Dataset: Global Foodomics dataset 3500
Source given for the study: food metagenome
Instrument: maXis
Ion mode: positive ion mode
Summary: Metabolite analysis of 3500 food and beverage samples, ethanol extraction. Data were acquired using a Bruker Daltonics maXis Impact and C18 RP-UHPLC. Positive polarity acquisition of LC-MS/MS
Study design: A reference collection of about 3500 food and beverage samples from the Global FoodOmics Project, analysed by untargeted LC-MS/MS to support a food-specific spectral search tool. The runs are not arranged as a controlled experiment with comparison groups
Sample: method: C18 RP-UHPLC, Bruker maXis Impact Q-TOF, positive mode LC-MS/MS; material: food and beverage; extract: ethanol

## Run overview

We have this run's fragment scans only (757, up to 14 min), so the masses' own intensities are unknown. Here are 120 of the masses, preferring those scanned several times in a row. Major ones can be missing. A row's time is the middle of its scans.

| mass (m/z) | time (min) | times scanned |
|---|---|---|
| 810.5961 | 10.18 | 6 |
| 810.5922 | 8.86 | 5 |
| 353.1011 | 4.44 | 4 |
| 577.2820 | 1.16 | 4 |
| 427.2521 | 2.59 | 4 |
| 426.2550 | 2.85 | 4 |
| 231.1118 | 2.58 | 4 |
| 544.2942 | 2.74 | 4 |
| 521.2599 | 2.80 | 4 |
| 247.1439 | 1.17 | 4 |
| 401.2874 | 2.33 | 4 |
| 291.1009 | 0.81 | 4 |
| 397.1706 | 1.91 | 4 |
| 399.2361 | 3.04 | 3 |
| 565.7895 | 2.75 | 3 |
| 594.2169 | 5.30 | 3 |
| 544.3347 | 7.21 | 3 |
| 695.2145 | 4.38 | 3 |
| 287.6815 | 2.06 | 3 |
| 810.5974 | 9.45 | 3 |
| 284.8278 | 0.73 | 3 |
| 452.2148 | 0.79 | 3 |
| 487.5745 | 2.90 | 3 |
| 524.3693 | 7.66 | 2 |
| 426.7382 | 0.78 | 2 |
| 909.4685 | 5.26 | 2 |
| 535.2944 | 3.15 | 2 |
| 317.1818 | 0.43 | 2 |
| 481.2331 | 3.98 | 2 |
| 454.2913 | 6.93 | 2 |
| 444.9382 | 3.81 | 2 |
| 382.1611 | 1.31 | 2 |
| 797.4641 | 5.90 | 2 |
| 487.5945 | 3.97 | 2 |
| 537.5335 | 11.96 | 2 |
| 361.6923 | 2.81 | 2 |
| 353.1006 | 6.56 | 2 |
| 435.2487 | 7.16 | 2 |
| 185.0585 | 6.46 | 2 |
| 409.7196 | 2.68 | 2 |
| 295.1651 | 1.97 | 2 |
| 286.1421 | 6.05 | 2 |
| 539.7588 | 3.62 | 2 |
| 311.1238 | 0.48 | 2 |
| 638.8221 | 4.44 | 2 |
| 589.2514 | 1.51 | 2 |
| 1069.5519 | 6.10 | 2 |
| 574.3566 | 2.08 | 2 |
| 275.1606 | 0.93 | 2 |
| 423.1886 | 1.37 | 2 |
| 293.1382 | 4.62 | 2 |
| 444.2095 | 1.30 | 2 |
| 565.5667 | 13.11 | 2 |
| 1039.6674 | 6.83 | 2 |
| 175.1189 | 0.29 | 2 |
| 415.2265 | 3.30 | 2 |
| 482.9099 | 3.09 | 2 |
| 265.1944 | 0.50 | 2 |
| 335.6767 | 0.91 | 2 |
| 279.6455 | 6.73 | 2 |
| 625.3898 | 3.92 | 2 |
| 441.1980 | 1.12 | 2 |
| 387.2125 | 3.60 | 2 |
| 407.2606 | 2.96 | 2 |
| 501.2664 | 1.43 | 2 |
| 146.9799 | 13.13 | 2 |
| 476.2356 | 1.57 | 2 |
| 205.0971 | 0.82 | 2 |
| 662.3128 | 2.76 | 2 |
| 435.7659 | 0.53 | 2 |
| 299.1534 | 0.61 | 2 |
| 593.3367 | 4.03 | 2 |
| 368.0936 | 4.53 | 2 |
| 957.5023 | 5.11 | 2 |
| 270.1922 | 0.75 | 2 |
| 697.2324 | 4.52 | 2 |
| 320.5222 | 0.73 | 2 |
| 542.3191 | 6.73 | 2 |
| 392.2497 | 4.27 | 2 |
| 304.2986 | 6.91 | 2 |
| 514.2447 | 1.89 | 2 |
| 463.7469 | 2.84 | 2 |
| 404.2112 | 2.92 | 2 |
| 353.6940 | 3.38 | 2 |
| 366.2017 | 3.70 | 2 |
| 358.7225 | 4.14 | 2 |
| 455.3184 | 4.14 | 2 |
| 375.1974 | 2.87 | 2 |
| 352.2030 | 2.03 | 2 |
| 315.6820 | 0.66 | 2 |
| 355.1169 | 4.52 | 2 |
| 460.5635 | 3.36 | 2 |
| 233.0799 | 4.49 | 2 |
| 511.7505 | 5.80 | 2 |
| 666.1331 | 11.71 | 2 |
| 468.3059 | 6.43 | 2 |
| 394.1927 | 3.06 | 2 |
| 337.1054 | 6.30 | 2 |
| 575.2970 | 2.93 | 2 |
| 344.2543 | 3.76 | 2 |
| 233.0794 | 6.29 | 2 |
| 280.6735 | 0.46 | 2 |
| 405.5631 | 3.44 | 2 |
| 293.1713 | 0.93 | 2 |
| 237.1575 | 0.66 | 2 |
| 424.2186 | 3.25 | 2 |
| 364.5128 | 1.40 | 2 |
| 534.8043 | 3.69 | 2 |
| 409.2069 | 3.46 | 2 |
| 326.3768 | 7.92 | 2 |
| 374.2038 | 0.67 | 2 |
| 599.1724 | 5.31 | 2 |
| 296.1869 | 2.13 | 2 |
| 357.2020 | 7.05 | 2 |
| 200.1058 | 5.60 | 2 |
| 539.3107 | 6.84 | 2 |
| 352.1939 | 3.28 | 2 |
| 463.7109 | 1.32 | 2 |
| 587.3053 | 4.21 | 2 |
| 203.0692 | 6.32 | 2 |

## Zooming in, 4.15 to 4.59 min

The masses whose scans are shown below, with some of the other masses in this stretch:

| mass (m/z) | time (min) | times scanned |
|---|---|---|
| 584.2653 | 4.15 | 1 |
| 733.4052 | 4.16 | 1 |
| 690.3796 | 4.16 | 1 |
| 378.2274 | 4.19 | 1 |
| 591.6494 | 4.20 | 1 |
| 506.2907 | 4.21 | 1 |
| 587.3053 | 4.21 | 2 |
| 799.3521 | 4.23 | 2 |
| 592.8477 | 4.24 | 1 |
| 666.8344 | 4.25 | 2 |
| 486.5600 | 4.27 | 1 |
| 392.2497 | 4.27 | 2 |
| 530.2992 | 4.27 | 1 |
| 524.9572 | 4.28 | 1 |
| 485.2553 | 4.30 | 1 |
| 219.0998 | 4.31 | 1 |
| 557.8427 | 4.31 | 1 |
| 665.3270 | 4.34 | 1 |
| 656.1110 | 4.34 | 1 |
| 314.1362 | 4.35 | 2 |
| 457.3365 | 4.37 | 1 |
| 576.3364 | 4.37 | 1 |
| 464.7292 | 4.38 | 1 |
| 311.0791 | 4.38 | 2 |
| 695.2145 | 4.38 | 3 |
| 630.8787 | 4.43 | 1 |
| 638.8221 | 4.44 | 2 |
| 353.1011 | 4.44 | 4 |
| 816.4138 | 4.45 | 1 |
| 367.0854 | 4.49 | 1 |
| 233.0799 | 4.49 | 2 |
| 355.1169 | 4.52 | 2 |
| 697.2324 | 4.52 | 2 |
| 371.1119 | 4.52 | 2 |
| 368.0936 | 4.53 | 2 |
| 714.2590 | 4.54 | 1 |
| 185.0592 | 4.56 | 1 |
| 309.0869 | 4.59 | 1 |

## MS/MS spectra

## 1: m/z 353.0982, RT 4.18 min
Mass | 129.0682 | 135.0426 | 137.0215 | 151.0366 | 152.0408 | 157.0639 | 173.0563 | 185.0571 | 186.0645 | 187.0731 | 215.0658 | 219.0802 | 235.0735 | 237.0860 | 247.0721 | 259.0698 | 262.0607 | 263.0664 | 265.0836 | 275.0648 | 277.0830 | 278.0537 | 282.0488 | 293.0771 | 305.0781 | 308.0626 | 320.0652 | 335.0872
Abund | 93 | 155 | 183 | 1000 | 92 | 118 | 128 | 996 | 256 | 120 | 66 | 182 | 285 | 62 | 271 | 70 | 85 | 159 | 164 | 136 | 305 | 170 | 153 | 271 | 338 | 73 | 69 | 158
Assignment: The ion is C20H17O6+.
Fragment ions:
129.0682 C10H9+
135.0426 C8H7O2+
137.0215 C7H5O3+
157.0639 C11H9O+ (C9H8O5 lost)
185.0571 C12H9O2+ (C8H8O4 lost)
187.0731 C12H11O2+ (C8H6O4 lost)
219.0802 C16H11O+ (C4H6O5 lost)
235.0735 C16H11O2+ (C4H6O4 lost)
247.0721 C17H11O2+ (C3H6O4 lost)
265.0836 C17H13O3+ (C3H4O3 lost)
277.0830 C18H13O3+ (C2H4O3 lost)
293.0771 C18H13O4+ (C2H4O2 lost)
305.0781 C19H13O4+ (CH4O2 lost)
335.0872 C20H15O5+ (H2O lost)

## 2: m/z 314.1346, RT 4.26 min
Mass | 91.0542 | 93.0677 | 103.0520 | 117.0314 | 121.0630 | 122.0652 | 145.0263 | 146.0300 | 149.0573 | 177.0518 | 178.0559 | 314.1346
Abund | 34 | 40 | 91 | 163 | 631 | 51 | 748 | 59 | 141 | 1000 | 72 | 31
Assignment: The ion is C18H20NO4+. A better scan would help confirm this.
Fragment ions:
117.0314 C8H5O+ (C10H15NO3 lost)
121.0630 C8H9O+ (C10H11NO3 lost)
145.0263 C9H5O2+ (C9H15NO2 lost)
314.1346 C18H20NO4+ (precursor)

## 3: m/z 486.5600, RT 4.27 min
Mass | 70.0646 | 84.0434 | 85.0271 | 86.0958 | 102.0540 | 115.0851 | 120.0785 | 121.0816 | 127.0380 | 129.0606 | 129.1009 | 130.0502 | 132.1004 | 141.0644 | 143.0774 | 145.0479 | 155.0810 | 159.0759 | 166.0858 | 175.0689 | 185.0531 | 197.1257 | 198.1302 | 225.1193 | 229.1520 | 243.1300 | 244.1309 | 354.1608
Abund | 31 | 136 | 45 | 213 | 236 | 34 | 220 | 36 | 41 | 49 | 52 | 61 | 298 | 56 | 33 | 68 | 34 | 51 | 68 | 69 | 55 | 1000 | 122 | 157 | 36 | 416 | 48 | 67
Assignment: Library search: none. No formula scored well. By mass alone: 102.0540 C4H8NO2+, 86.0958 C5H12N+. Commonly read as 86.0958 (leucine or isoleucine immonium), though other structures fit.

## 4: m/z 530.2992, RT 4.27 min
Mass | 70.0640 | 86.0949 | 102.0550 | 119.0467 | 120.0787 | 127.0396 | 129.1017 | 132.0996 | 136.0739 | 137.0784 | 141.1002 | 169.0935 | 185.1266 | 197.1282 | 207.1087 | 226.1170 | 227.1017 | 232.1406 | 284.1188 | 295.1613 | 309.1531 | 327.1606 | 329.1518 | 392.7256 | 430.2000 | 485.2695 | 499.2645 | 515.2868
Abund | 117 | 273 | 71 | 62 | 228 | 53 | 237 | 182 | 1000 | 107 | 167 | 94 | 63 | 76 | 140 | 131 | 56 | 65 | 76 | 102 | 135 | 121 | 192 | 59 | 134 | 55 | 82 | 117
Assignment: Tentative composition C27H40N5O6+. A better scan would help confirm this.
Possible structures for C27H39N5O6 [M+H]+ (probability):
CCC(C)C(NC(=O)C1CCCN1C(=O)C(Cc1ccccc1)NC(=O)C1CCCN1C(=O)CN)C(=O)O (0.31)
CC(C)CC(NC(=O)C1CCCN1C(=O)C(Cc1ccccc1)NC(=O)C1CCCN1C(=O)CN)C(=O)O (0.13)
other (0.56)
Fragment ions:
70.0640 C4H8N+
86.0949 C5H12N+
102.0550 C4H8NO2+
127.0396 C6H7O3+
197.1282 C10H17N2O2+
207.1087 C6H15N4O4+
226.1170 C10H16N3O3+
227.1017 C10H15N2O4+
232.1406 C8H18N5O3+
284.1188 C19H14N3+
309.1531 C14H21N4O4+
327.1606 C20H23O4+
329.1518 C18H21N2O4+
485.2695 C26H37N4O5+ (CH3NO lost)

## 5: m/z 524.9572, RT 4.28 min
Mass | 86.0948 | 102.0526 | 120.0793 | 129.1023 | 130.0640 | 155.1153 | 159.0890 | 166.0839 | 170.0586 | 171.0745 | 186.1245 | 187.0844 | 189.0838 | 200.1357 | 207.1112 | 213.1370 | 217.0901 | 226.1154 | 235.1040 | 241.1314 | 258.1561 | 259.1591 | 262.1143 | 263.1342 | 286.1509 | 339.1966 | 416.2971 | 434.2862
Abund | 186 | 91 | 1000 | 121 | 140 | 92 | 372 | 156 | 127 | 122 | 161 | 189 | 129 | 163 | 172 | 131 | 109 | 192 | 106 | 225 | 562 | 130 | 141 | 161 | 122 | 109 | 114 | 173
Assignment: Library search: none. No formula scored well. By mass alone: 86.0948 C5H12N+. Commonly read as 86.0948 (leucine or isoleucine immonium), though other structures fit.

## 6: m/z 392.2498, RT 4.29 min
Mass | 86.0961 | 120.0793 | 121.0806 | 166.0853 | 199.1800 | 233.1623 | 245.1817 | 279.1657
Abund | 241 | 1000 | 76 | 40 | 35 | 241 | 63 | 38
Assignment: Tentatively Phe-Leu-Ile, CCC(C)C(NC(=O)C(CC(C)C)NC(=O)C(N)Cc1ccccc1)C(=O)O or a related isomer (C21H33N3O4, [M+H]+). A better scan would help confirm this.
Fragment ions:
86.0961 C5H12N+
233.1623 C14H21N2O+ (C7H13NO3 lost)

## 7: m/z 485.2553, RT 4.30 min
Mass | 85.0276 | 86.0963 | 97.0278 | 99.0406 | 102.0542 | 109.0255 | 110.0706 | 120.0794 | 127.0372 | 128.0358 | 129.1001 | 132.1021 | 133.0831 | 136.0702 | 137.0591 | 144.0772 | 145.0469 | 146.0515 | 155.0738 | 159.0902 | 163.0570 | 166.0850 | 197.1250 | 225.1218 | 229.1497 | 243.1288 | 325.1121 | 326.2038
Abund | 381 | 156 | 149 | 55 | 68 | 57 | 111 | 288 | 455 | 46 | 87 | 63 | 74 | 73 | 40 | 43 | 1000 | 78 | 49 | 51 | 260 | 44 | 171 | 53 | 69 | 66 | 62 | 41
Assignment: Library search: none. No formula scored well. By mass alone: 102.0542 C4H8NO2+, 86.0963 C5H12N+. Commonly read as 86.0963 (leucine or isoleucine immonium), though other structures fit.

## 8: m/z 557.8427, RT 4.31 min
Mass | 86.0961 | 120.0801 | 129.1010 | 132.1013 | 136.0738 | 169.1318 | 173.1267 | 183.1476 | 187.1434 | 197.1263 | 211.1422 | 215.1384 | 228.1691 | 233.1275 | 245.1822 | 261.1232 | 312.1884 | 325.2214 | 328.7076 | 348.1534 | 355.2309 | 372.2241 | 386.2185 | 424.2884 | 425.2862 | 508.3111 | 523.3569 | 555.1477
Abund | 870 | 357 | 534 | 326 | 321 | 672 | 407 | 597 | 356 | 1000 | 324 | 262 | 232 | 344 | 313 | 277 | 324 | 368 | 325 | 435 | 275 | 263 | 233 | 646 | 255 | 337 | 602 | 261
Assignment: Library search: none. No formula scored well. By mass alone: 86.0961 C5H12N+. Commonly read as 86.0961 (leucine or isoleucine immonium), though other structures fit.

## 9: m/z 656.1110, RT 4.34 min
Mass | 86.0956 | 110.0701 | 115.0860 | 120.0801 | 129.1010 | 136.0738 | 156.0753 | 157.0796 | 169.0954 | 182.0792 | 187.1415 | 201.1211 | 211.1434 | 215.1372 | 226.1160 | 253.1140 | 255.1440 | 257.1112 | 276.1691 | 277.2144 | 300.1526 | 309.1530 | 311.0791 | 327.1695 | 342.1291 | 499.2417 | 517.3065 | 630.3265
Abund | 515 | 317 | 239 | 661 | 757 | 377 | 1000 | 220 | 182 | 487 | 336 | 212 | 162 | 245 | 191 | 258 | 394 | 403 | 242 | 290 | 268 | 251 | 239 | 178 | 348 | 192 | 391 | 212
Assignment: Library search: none. No formula scored well. By mass alone: 115.0860 C5H11N2O+, 86.0956 C5H12N+. Commonly read as 86.0956 (leucine or isoleucine immonium), though other structures fit.

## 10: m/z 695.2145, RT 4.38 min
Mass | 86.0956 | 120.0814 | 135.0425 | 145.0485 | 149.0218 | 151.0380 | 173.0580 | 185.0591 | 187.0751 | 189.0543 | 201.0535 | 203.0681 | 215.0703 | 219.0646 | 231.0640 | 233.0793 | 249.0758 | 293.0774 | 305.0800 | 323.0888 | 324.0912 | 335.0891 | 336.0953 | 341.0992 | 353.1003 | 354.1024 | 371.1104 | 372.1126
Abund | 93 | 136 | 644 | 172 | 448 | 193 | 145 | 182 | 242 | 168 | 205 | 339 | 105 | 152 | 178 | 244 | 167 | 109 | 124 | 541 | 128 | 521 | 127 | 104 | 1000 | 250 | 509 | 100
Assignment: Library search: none. Candidate ion formulas, none certain: C32H39O17+ 0.57. Top candidate: [M+H]+ of C32H38O17. Under C32H39O17+: fragment formulas: 371.1104 C20H19O7+, 353.1003 C20H17O6+, 335.0891 C20H15O5+, 323.0888 C19H15O5+, 305.0800 C19H13O4+, 293.0774 C18H13O4+, 249.0758 C13H13O5+, 233.0793 C13H13O4+, 231.0640 C13H11O4+, 219.0646 C12H11O4+, 215.0703 C13H11O3+, 203.0681 C12H11O3+, 201.0535 C12H9O3+, 189.0543 C11H9O3+, 187.0751 C12H11O2+, 185.0591 C12H9O2+, 173.0580 C11H9O2+, 151.0380 C8H7O3+, 149.0218 C8H5O3+, 145.0485 C6H9O4+, 135.0425 C8H7O2+. Precursor loses C12H20O10 to 371.1104.

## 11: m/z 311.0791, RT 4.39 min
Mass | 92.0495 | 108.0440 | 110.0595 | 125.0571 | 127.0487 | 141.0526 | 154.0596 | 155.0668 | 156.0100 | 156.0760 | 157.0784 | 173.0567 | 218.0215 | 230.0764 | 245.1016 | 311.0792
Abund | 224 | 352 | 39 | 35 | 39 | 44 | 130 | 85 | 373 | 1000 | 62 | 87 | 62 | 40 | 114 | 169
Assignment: The ion is C12H15N4O4S+. Class: Benzene and substituted derivatives.
Fragment ions:
92.0495 C6H6N+
108.0440 C6H6NO+
154.0596 C6H8N3O2+ (C6H7NO2S lost)
156.0100 C6H6NO2S+ (C6H9N3O2 lost)
156.0760 C6H10N3O2+ (C6H5NO2S lost)
173.0567 C6H9N2O4+ (C6H6N2S lost)
245.1016 C12H13N4O2+ (H2O2S lost)
311.0792 C12H15N4O4S+ (precursor)

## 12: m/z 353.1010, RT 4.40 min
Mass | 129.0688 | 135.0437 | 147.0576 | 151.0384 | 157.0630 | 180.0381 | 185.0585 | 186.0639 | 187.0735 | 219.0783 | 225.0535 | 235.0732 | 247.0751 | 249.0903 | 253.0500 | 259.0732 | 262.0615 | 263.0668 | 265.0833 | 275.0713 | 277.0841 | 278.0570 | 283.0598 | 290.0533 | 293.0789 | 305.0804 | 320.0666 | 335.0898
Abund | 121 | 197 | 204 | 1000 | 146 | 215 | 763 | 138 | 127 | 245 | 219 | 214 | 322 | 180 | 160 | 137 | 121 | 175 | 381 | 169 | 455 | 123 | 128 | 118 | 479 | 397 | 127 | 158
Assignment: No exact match. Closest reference: Sesamin, c1cc2c(cc1C1OCC3C(c4ccc5c(c4)OCO5)OCC13)OCO2 ([M+H-H2O]+ 337.1071), shifted by +15.9949 (+O). Ion formula C20H17O6+. The link is tentative.
Fragment ions:
129.0688 C10H9+
135.0437 C8H7O2+
151.0384 C8H7O3+
157.0630 C11H9O+ (C9H8O5 lost)
185.0585 C12H9O2+ (C8H8O4 lost)
187.0735 C12H11O2+ (C8H6O4 lost)
219.0783 C16H11O+ (C4H6O5 lost)
225.0535 C14H9O3+ (C6H8O3 lost)
235.0732 C16H11O2+ (C4H6O4 lost)
247.0751 C17H11O2+ (C3H6O4 lost)
249.0903 C17H13O2+ (C3H4O4 lost)
253.0500 C15H9O4+ (C5H8O2 lost)
259.0732 C18H11O2+ (C2H6O4 lost)
263.0668 C17H11O3+ (C3H6O3 lost)
265.0833 C17H13O3+ (C3H4O3 lost)
275.0713 C18H11O3+ (C2H6O3 lost)
277.0841 C18H13O3+ (C2H4O3 lost)
283.0598 C16H11O5+ (C4H6O lost)
293.0789 C18H13O4+ (C2H4O2 lost)
305.0804 C19H13O4+ (CH4O2 lost)
335.0898 C20H15O5+ (H2O lost)

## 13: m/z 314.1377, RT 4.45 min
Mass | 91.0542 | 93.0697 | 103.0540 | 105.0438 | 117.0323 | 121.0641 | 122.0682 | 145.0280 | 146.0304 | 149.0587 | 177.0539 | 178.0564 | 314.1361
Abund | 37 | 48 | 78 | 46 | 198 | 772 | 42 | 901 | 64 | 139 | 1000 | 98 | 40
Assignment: [M+H]+, C18H19NO4, O=C(C=Cc1ccc(O)c(OC)c1)NCCc1ccc(O)cc1, feruloyltyramine [level 2].
Fragment ions:
91.0542 C7H7+ benzyl/tropylium
93.0697 C7H9+
103.0540 C8H7+
117.0323 C8H5O+ (C10H15NO3 lost)
121.0641 C8H9O+ (C10H11NO3 lost)
145.0280 C9H5O2+ (C9H15NO2 lost)
149.0587 C9H9O2+ (C9H11NO2 lost)
177.0539 C10H9O3+ feruloyl acylium
314.1361 C18H20NO4+ (precursor)

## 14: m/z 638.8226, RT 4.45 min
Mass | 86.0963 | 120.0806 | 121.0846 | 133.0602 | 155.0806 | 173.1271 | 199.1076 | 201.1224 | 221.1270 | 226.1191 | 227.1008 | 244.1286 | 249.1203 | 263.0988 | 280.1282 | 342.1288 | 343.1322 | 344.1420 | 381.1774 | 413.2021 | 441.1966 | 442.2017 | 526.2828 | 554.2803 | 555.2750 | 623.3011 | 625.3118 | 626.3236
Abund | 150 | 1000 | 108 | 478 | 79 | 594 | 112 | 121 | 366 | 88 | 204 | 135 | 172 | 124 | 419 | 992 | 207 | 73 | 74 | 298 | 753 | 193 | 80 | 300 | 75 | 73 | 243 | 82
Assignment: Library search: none. No formula scored well. By mass alone: 86.0963 C5H12N+.

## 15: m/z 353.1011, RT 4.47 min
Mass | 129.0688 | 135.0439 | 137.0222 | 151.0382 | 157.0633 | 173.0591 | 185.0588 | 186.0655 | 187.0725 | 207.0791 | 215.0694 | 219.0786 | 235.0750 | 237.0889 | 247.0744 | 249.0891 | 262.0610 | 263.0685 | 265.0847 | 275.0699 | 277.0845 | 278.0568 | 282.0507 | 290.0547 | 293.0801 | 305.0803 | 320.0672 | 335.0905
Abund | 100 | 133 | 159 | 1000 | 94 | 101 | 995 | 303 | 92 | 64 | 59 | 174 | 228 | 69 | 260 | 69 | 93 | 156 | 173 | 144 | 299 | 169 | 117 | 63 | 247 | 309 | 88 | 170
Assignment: The ion is C20H17O6+.
Fragment ions:
129.0688 C10H9+
135.0439 C8H7O2+
137.0222 C7H5O3+
151.0382 C8H7O3+
157.0633 C11H9O+ (C9H8O5 lost)
173.0591 C11H9O2+ (C9H8O4 lost)
185.0588 C12H9O2+ (C8H8O4 lost)
207.0791 C15H11O+ (C5H6O5 lost)
215.0694 C13H11O3+ (C7H6O3 lost)
219.0786 C16H11O+ (C4H6O5 lost)
235.0750 C16H11O2+ (C4H6O4 lost)
237.0889 C16H13O2+ (C4H4O4 lost)
247.0744 C17H11O2+ (C3H6O4 lost)
249.0891 C17H13O2+ (C3H4O4 lost)
263.0685 C17H11O3+ (C3H6O3 lost)
265.0847 C17H13O3+ (C3H4O3 lost)
275.0699 C18H11O3+ (C2H6O3 lost)
277.0845 C18H13O3+ (C2H4O3 lost)
293.0801 C18H13O4+ (C2H4O2 lost)
305.0803 C19H13O4+ (CH4O2 lost)
335.0905 C20H15O5+ (H2O lost)

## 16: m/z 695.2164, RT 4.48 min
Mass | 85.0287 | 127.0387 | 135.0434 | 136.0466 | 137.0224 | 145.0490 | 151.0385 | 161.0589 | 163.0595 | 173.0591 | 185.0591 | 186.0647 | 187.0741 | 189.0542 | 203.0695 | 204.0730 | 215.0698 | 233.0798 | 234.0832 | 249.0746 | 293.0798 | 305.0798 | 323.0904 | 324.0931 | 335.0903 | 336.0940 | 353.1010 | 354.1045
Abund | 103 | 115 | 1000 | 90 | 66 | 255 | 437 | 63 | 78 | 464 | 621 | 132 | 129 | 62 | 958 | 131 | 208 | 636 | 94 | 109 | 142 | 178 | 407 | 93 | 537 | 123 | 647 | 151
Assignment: Likely formula C32H38O17 ([M+H]+, ion C32H39O17+). Class: Lignan glycosides.
Possible structures for C32H38O17 [M+H]+ (probability):
Neocuscutoside C, OCC1OC(OCC2OC(Oc3cc4c(cc3C3OCC5C(c6ccc7c(c6)OCO7)OCC35)OCO4)C(O)C(O)C2O)C(O)C(O)C1O (0.20)
Sesaminol glucosyl-(1->2)-glucoside, OCC1OC(OC2C(Oc3cc4c(cc3C3OCC5C(c6ccc7c(c6)OCO7)OCC35)OCO4)OC(CO)C(O)C2O)C(O)C(O)C1O (0.16)
OCC1OC(OC2C(CO)OC(Oc3cc4c(cc3C3OCC5C(c6ccc7c(c6)OCO7)OCC35)OCO4)C(O)C2O)C(O)C(O)C1O (0.07)
OCC1OC(OC2C(O)C(CO)OC(Oc3cc4c(cc3C3OCC5C(c6ccc7c(c6)OCO7)OCC35)OCO4)C2O)C(O)C(O)C1O (0.04)
other (0.53)
Fragment ions:
85.0287 C4H5O2+
127.0387 C6H7O3+
135.0434 C8H7O2+
137.0224 C7H5O3+
145.0490 C6H9O4+
151.0385 C8H7O3+
161.0589 C10H9O2+
163.0595 C6H11O5+
173.0591 C11H9O2+
185.0591 C12H9O2+
187.0741 C12H11O2+
189.0542 C11H9O3+
203.0695 C12H11O3+
215.0698 C13H11O3+
233.0798 C13H13O4+
249.0746 C13H13O5+
293.0798 C18H13O4+
305.0798 C19H13O4+
323.0904 C19H15O5+
335.0903 C20H15O5+
353.1010 C20H17O6+

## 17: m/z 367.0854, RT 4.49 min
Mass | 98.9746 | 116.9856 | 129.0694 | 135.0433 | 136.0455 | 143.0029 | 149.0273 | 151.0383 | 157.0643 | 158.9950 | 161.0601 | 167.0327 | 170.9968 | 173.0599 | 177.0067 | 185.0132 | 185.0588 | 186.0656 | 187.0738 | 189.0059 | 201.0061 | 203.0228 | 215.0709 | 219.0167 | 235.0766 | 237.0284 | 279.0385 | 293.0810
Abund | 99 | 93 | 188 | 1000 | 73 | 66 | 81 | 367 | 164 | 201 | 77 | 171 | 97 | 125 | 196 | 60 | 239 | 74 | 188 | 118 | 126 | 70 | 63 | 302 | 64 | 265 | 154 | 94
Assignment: Probably not a sample metabolite as such: calcium adduct ion, CaC7H23N2O12+.

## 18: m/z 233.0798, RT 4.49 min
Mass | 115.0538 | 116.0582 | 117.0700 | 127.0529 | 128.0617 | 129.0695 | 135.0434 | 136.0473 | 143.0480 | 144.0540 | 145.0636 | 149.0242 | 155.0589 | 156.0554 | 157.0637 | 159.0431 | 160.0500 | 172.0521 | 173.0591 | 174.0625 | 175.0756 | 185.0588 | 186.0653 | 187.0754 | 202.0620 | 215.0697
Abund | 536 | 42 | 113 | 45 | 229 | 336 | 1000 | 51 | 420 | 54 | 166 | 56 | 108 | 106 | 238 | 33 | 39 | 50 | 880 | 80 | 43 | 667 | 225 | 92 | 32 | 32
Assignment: The ion is C13H13O4+. Class: Benzodioxoles.
Fragment ions:
115.0538 C9H7+ (C4H6O4 lost)
117.0700 C9H9+ (C4H4O4 lost)
127.0529 C10H7+ (C3H6O4 lost)
129.0695 C10H9+ (C3H4O4 lost)
135.0434 C8H7O2+ (C5H6O2 lost)
143.0480 C10H7O+ (C3H6O3 lost)
145.0636 C10H9O+ (C3H4O3 lost)
149.0242 C8H5O3+ (C5H8O lost)
157.0637 C11H9O+ (C2H4O3 lost)
173.0591 C11H9O2+ (C2H4O2 lost)
175.0756 C11H11O2+ (C2H2O2 lost)
185.0588 C12H9O2+ (CH4O2 lost)
187.0754 C12H11O2+ (CH2O2 lost)

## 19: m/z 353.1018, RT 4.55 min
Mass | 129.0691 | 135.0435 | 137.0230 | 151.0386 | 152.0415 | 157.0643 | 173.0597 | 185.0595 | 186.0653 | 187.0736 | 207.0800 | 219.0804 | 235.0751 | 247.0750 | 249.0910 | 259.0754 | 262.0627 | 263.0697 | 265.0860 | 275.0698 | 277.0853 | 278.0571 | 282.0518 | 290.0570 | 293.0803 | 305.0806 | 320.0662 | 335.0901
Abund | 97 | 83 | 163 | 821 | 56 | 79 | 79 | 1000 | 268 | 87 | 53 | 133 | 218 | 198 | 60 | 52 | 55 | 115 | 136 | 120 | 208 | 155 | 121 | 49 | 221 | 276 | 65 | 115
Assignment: The ion is C20H17O6+.
Fragment ions:
129.0691 C10H9+
135.0435 C8H7O2+
137.0230 C7H5O3+
151.0386 C8H7O3+
157.0643 C11H9O+ (C9H8O5 lost)
173.0597 C11H9O2+ (C9H8O4 lost)
185.0595 C12H9O2+ (C8H8O4 lost)
187.0736 C12H11O2+ (C8H6O4 lost)
207.0800 C15H11O+ (C5H6O5 lost)
219.0804 C16H11O+ (C4H6O5 lost)
235.0751 C16H11O2+ (C4H6O4 lost)
247.0750 C17H11O2+ (C3H6O4 lost)
249.0910 C17H13O2+ (C3H4O4 lost)
259.0754 C18H11O2+ (C2H6O4 lost)
263.0697 C17H11O3+ (C3H6O3 lost)
265.0860 C17H13O3+ (C3H4O3 lost)
275.0698 C18H11O3+ (C2H6O3 lost)
277.0853 C18H13O3+ (C2H4O3 lost)
293.0803 C18H13O4+ (C2H4O2 lost)
305.0806 C19H13O4+ (CH4O2 lost)
335.0901 C20H15O5+ (H2O lost)

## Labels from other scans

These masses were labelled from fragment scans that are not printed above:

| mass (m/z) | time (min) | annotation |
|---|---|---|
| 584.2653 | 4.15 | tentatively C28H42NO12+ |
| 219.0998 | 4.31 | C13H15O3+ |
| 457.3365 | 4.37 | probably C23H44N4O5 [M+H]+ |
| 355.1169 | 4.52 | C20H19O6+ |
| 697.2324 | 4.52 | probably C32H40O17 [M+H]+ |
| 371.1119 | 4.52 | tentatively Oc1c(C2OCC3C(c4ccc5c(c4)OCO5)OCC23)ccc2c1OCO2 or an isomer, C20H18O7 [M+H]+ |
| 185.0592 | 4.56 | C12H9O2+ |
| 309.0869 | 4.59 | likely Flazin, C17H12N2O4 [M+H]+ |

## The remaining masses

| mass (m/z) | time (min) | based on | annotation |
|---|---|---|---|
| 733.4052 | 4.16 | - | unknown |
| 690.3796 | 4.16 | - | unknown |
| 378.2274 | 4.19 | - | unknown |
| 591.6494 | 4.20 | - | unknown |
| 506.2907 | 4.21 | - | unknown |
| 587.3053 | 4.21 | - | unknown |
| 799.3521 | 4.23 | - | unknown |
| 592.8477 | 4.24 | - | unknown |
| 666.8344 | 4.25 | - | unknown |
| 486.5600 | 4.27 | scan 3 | unknown |
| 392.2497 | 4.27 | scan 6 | tentatively Phe-Leu-Ile or an isomer, C21H33N3O4 [M+H]+ |
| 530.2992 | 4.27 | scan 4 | tentatively C27H40N5O6+ |
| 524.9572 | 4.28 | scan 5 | unknown |
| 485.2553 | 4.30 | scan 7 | unknown |
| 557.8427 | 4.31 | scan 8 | unknown |
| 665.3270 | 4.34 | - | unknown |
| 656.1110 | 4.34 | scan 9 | unknown |
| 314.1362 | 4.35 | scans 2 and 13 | putatively feruloyltyramine, C18H19NO4 [M+H]+ |
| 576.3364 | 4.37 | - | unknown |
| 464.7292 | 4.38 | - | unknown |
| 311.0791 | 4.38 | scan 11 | C12H15N4O4S+ |
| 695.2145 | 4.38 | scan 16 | probably C32H38O17 [M+H]+ |
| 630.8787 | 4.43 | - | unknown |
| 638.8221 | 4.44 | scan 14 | unknown |
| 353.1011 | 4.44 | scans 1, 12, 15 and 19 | C20H17O6+ |
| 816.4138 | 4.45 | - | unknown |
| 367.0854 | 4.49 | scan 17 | probably a calcium adduct ion |
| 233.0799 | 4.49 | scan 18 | C13H13O4+ |
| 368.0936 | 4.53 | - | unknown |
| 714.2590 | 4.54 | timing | probably [M+NH4]+ of the molecule that gives 697.2324 (C32H40O17) |

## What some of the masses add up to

- At 4.52 min, 2 masses probably come from one molecule, C32H40O17: 697.2324 [M+H]+ and 714.2590 [M+NH4]+.